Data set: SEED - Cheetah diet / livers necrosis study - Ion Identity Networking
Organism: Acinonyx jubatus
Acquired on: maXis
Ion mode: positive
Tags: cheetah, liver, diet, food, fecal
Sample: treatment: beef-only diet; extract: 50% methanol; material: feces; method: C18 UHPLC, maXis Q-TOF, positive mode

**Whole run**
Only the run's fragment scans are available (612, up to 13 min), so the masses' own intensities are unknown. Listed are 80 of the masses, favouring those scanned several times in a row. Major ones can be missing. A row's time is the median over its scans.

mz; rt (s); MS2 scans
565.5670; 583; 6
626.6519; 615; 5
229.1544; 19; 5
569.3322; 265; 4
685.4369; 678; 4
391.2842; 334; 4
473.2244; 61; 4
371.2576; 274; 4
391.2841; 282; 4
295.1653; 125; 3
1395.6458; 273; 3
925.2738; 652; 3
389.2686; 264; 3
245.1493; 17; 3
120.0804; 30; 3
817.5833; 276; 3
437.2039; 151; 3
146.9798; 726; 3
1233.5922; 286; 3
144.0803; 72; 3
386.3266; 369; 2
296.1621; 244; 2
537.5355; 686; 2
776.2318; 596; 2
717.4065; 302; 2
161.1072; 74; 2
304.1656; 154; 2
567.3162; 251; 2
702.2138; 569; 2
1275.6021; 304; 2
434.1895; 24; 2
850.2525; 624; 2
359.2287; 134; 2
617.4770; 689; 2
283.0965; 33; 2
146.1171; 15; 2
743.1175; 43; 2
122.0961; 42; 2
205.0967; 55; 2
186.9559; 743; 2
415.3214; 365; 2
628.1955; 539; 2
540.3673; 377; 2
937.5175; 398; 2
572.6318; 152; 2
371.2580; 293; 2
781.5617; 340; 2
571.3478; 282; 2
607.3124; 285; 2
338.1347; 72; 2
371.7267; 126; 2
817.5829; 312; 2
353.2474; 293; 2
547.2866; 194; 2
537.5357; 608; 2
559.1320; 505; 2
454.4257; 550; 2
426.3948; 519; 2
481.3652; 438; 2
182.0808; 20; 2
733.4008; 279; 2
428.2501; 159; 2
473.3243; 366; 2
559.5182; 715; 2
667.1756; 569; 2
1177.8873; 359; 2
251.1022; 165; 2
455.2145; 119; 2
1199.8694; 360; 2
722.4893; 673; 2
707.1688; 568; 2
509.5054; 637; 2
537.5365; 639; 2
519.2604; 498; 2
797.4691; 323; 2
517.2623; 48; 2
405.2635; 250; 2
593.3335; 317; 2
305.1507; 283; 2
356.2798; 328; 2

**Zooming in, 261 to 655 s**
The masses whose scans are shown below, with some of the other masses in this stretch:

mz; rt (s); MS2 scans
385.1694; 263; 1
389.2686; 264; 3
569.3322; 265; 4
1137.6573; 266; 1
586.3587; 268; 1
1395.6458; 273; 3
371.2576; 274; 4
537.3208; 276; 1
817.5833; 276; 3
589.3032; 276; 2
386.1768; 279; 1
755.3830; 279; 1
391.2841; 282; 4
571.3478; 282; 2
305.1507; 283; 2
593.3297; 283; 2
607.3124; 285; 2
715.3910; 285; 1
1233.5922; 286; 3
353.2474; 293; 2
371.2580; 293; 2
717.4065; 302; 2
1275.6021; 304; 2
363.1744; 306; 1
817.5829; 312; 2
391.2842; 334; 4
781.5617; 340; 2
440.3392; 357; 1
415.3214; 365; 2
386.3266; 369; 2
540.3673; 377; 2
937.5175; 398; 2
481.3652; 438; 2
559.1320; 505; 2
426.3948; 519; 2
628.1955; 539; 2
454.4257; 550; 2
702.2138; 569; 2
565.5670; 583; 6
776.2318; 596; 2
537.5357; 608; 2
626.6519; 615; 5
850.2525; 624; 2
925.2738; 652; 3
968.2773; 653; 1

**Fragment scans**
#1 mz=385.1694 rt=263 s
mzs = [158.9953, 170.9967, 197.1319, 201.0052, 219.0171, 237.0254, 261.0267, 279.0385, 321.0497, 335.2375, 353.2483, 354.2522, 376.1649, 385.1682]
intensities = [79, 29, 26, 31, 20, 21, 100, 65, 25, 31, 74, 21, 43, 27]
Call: No confident match or formula.

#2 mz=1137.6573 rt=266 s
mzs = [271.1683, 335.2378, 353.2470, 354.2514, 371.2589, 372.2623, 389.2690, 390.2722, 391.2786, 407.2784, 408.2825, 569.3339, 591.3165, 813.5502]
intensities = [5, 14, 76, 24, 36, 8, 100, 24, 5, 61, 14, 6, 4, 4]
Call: C60H97O20+; most likely C30H48O10 as [2M+H]+. No structure assigned. This ion alone may not settle the call. Confidence 0.87.
Peaks: 271.1683 C18H23O2+; 335.2378 C24H31O+; 353.2470 C24H33O2+; 371.2589 C24H35O3+; 389.2690 C24H37O4+; 407.2784 C24H39O5+; 813.5502 C48H77O10+

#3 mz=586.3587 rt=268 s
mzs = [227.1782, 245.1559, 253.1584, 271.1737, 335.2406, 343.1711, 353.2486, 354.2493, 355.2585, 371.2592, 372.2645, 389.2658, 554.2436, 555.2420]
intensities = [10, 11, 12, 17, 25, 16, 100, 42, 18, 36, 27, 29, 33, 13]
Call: Elutes with scan 2, and the two masses fit one molecule, C30H48O10, as [2M+H]+ there and [M+NH4]+ here. So this ion is probably C30H52NO10+.

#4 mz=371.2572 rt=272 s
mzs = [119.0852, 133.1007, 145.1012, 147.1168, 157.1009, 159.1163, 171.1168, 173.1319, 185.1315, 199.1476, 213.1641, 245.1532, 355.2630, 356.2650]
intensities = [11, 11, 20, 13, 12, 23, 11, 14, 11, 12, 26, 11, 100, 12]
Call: The ion is C24H35O3+. Confidence 1.00.
Peaks: 119.0852 C9H11+; 133.1007 C10H13+; 145.1012 C11H13+; 147.1168 C11H15+; 157.1009 C12H13+; 159.1163 C12H15+; 171.1168 C13H15+; 173.1319 C13H17+ (C11H18O3 lost); 185.1315 C14H17+ (C10H18O3 lost); 199.1476 C15H19+ (C9H16O3 lost); 213.1641 C16H21+ (C8H14O3 lost); 245.1532 C16H21O2+ (C8H14O lost)

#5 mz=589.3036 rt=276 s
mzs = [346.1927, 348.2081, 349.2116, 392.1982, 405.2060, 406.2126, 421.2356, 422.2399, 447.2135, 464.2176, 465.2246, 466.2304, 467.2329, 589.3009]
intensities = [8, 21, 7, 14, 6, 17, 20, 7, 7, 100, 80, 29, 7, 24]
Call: C33H41N4O6+; most likely C33H40N4O6 as [M+H]+. No structure assigned. Confidence 0.87.
Chance of each structure for C33H40N4O6 [M+H]+: CC=C1C(=CC2=NC(=Cc3[nH]c(CC4NC(=O)C(CC)=C4C)c(C)c3CCC(=O)O)C(CCC(=O)O)=C2C)NC(=O)C1C (in silico), p=13%; other, p=87%
Peaks: 348.2081 C24H28O2+•; 405.2060 C26H29O4+ (C7H12N4O2 lost); 406.2126 C24H28N3O3+ (C9H13NO3 lost); 464.2176 C26H30N3O5+ (C7H11NO lost); 589.3009 C33H41N4O6+ (precursor)

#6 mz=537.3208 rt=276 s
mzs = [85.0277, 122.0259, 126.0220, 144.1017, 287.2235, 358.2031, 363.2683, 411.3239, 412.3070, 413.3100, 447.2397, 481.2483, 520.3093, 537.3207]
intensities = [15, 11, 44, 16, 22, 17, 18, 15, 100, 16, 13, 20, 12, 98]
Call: Ion formula probably C25H49N2O8S+. This scan alone may not settle the call.

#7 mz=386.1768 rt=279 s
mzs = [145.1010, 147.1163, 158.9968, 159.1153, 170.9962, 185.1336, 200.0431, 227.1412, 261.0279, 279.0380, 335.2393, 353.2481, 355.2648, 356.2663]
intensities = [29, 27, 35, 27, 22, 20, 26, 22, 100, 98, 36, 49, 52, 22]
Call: Fragments with one fitting formula: 147.1163 C11H15+, 145.1010 C11H13+.

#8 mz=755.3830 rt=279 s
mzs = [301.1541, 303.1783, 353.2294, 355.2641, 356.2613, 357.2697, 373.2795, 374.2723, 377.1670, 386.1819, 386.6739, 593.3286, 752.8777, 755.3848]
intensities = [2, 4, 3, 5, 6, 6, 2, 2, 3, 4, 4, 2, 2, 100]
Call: The ion is C36H60NaO15+. This ion alone may not settle the call.

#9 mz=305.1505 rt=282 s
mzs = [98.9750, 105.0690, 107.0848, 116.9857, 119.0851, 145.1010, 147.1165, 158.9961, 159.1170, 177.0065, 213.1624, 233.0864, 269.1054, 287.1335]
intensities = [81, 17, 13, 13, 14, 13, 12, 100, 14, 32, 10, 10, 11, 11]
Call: Ion formula probably C16H21N2O4+. May be an in-source fragment. Some main peaks are unassigned, so the spectrum may be mixed.

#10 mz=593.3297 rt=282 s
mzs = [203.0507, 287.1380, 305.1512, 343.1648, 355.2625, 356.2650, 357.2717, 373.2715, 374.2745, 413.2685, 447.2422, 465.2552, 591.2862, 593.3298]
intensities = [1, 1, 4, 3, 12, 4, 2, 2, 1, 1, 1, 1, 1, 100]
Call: [M+Na]+ of C30H50O10; a weak lead is CC(CCC(=O)O)C1CCC2C3C(O)CC4CC(OC5OC(CO)C(O)C(O)C5O)CCC4(C)C3CC(O)C12C or something close to it. This ion alone may not settle the call. Confidence 0.51.
Peaks: 355.2625 C24H35O2+; 593.3298 C30H50NaO10+ (precursor)

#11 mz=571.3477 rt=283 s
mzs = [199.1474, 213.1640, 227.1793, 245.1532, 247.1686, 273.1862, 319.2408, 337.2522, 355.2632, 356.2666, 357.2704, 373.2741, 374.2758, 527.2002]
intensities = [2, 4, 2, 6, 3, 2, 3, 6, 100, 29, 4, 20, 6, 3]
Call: Comes out with scan 10, and together they fit one molecule, C30H50O10, as [M+Na]+ there and [M+H]+ here. That would make the ion C30H51O10+.

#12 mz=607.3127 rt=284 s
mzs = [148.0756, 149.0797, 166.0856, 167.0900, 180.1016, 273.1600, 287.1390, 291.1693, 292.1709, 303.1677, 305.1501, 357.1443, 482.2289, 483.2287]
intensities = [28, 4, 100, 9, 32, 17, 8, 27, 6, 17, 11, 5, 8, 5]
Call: C33H43N4O7+; most likely C33H42N4O7 as [M+H]+. No structure assigned. Confidence 0.71.
Peaks: 148.0756 C9H10NO+; 166.0856 C9H12NO2+; 180.1016 C10H14NO2+; 273.1600 C16H21N2O2+; 287.1390 C16H19N2O3+; 291.1693 C16H23N2O3+; 305.1501 C16H21N2O4+; 357.1443 C19H21N2O5+; 483.2287 C30H31N2O4+

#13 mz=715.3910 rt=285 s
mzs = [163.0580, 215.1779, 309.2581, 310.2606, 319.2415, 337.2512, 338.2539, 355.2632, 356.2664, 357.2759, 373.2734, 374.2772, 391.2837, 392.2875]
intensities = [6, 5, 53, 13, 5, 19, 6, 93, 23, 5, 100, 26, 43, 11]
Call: C36H59O14+; most likely C36H58O14 as [M+H]+. No structure assigned. Confidence 0.80.
Chance of each structure for C36H58O14 [M+H]+: CC(CCC(=O)OC1OC(CO)C(O)C(O)C1O)C1CCC2C3CCC4CC(OC5OC(CO)C(O)C(O)C5O)CCC4(C)C3CC(=O)C12C (in silico), p=11%; CC(CCC(=O)O)C1CCC2C3CCC4CC(OC5OC(CO)C(OC6OC(CO)C(O)C(O)C6O)C(O)C5O)CCC4(C)C3CC(=O)C12C (in silico), p=9%; other, p=80%
Peaks: 215.1779 C16H23+; 309.2581 C23H33+; 319.2415 C24H31+; 337.2512 C24H33O+; 355.2632 C24H35O2+; 373.2734 C24H37O3+; 391.2837 C24H39O4+

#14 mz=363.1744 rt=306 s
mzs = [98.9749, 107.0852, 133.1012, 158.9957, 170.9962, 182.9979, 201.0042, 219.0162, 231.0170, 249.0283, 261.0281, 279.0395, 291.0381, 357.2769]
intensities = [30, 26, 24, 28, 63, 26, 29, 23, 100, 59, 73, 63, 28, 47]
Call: Fragments with one fitting formula: 133.1012 C10H13+, 107.0852 C8H11+.

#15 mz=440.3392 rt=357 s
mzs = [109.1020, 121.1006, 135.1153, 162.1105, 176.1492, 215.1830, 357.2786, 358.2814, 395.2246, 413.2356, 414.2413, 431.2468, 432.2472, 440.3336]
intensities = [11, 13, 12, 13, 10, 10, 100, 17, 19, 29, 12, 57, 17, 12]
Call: Fragments with one fitting formula: 121.1006 C9H13+.

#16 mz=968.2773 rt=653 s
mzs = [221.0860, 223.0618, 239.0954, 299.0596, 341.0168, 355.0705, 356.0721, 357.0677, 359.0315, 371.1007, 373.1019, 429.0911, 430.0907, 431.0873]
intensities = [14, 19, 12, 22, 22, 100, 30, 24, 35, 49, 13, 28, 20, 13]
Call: Likely siloxane background ion. Confidence 0.95.

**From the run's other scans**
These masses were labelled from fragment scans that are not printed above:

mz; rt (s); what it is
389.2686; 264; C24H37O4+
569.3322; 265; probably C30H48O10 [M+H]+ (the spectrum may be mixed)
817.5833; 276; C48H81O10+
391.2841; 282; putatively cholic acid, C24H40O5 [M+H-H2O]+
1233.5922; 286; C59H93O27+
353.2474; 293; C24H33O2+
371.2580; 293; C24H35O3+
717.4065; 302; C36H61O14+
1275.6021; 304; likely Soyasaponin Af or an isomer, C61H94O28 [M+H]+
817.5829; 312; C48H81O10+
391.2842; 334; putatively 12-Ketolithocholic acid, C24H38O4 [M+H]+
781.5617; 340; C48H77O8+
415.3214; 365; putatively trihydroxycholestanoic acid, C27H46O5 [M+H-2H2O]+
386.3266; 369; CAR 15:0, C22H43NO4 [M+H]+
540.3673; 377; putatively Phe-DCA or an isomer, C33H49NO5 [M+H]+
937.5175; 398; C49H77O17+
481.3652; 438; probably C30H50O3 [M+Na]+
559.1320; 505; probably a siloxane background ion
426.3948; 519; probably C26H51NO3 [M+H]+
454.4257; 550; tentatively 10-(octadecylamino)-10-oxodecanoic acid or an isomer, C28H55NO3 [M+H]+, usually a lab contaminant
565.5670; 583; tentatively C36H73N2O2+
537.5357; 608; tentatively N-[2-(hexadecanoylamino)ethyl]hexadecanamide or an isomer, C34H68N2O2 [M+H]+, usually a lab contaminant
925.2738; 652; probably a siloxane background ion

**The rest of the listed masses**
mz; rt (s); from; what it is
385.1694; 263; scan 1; not assigned
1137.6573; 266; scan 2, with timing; probably [2M+H]+ of the molecule that gives 569.3322 (C30H48O10)
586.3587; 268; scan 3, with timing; probably [M+NH4]+ of the molecule that gives 569.3322 (C30H48O10)
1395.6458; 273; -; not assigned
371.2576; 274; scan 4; C24H35O3+
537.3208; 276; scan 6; tentatively C25H49N2O8S+
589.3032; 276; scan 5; probably C33H40N4O6 [M+H]+
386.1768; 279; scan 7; not assigned
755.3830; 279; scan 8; probably C36H60NaO15+
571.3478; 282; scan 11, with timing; probably [M+H]+ of the molecule that gives 593.3297 (C30H50O10)
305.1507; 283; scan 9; tentatively C16H21N2O4+ (the spectrum may be mixed)
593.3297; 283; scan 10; tentatively CC(CCC(=O)O)C1CCC2C3C(O)CC4CC(OC5OC(CO)C(O)C(O)C5O)CCC4(C)C3CC(O)C12C or an isomer, C30H50O10 [M+Na]+
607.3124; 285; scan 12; probably C33H42N4O7 [M+H]+
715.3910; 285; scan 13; probably C36H58O14 [M+H]+
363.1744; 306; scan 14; not assigned
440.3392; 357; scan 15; not assigned
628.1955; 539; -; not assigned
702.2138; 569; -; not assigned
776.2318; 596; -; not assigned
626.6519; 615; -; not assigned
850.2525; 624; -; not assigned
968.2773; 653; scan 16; probably a siloxane background ion

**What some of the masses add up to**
- At 265 s, 3 masses probably come from one molecule, C30H48O10: 569.3322 [M+H]+, 586.3587 [M+NH4]+ and 1137.6573 [2M+H]+.
- At 283 s, 2 masses probably come from one molecule, tentatively CC(CCC(=O)O)C1CCC2C3C(O)CC4CC(OC5OC(CO)C(O)C(O)C5O)CCC4(C)C3CC(O)C12C or an isomer (C30H50O10): 593.3297 [M+Na]+ and 571.3478 [M+H]+.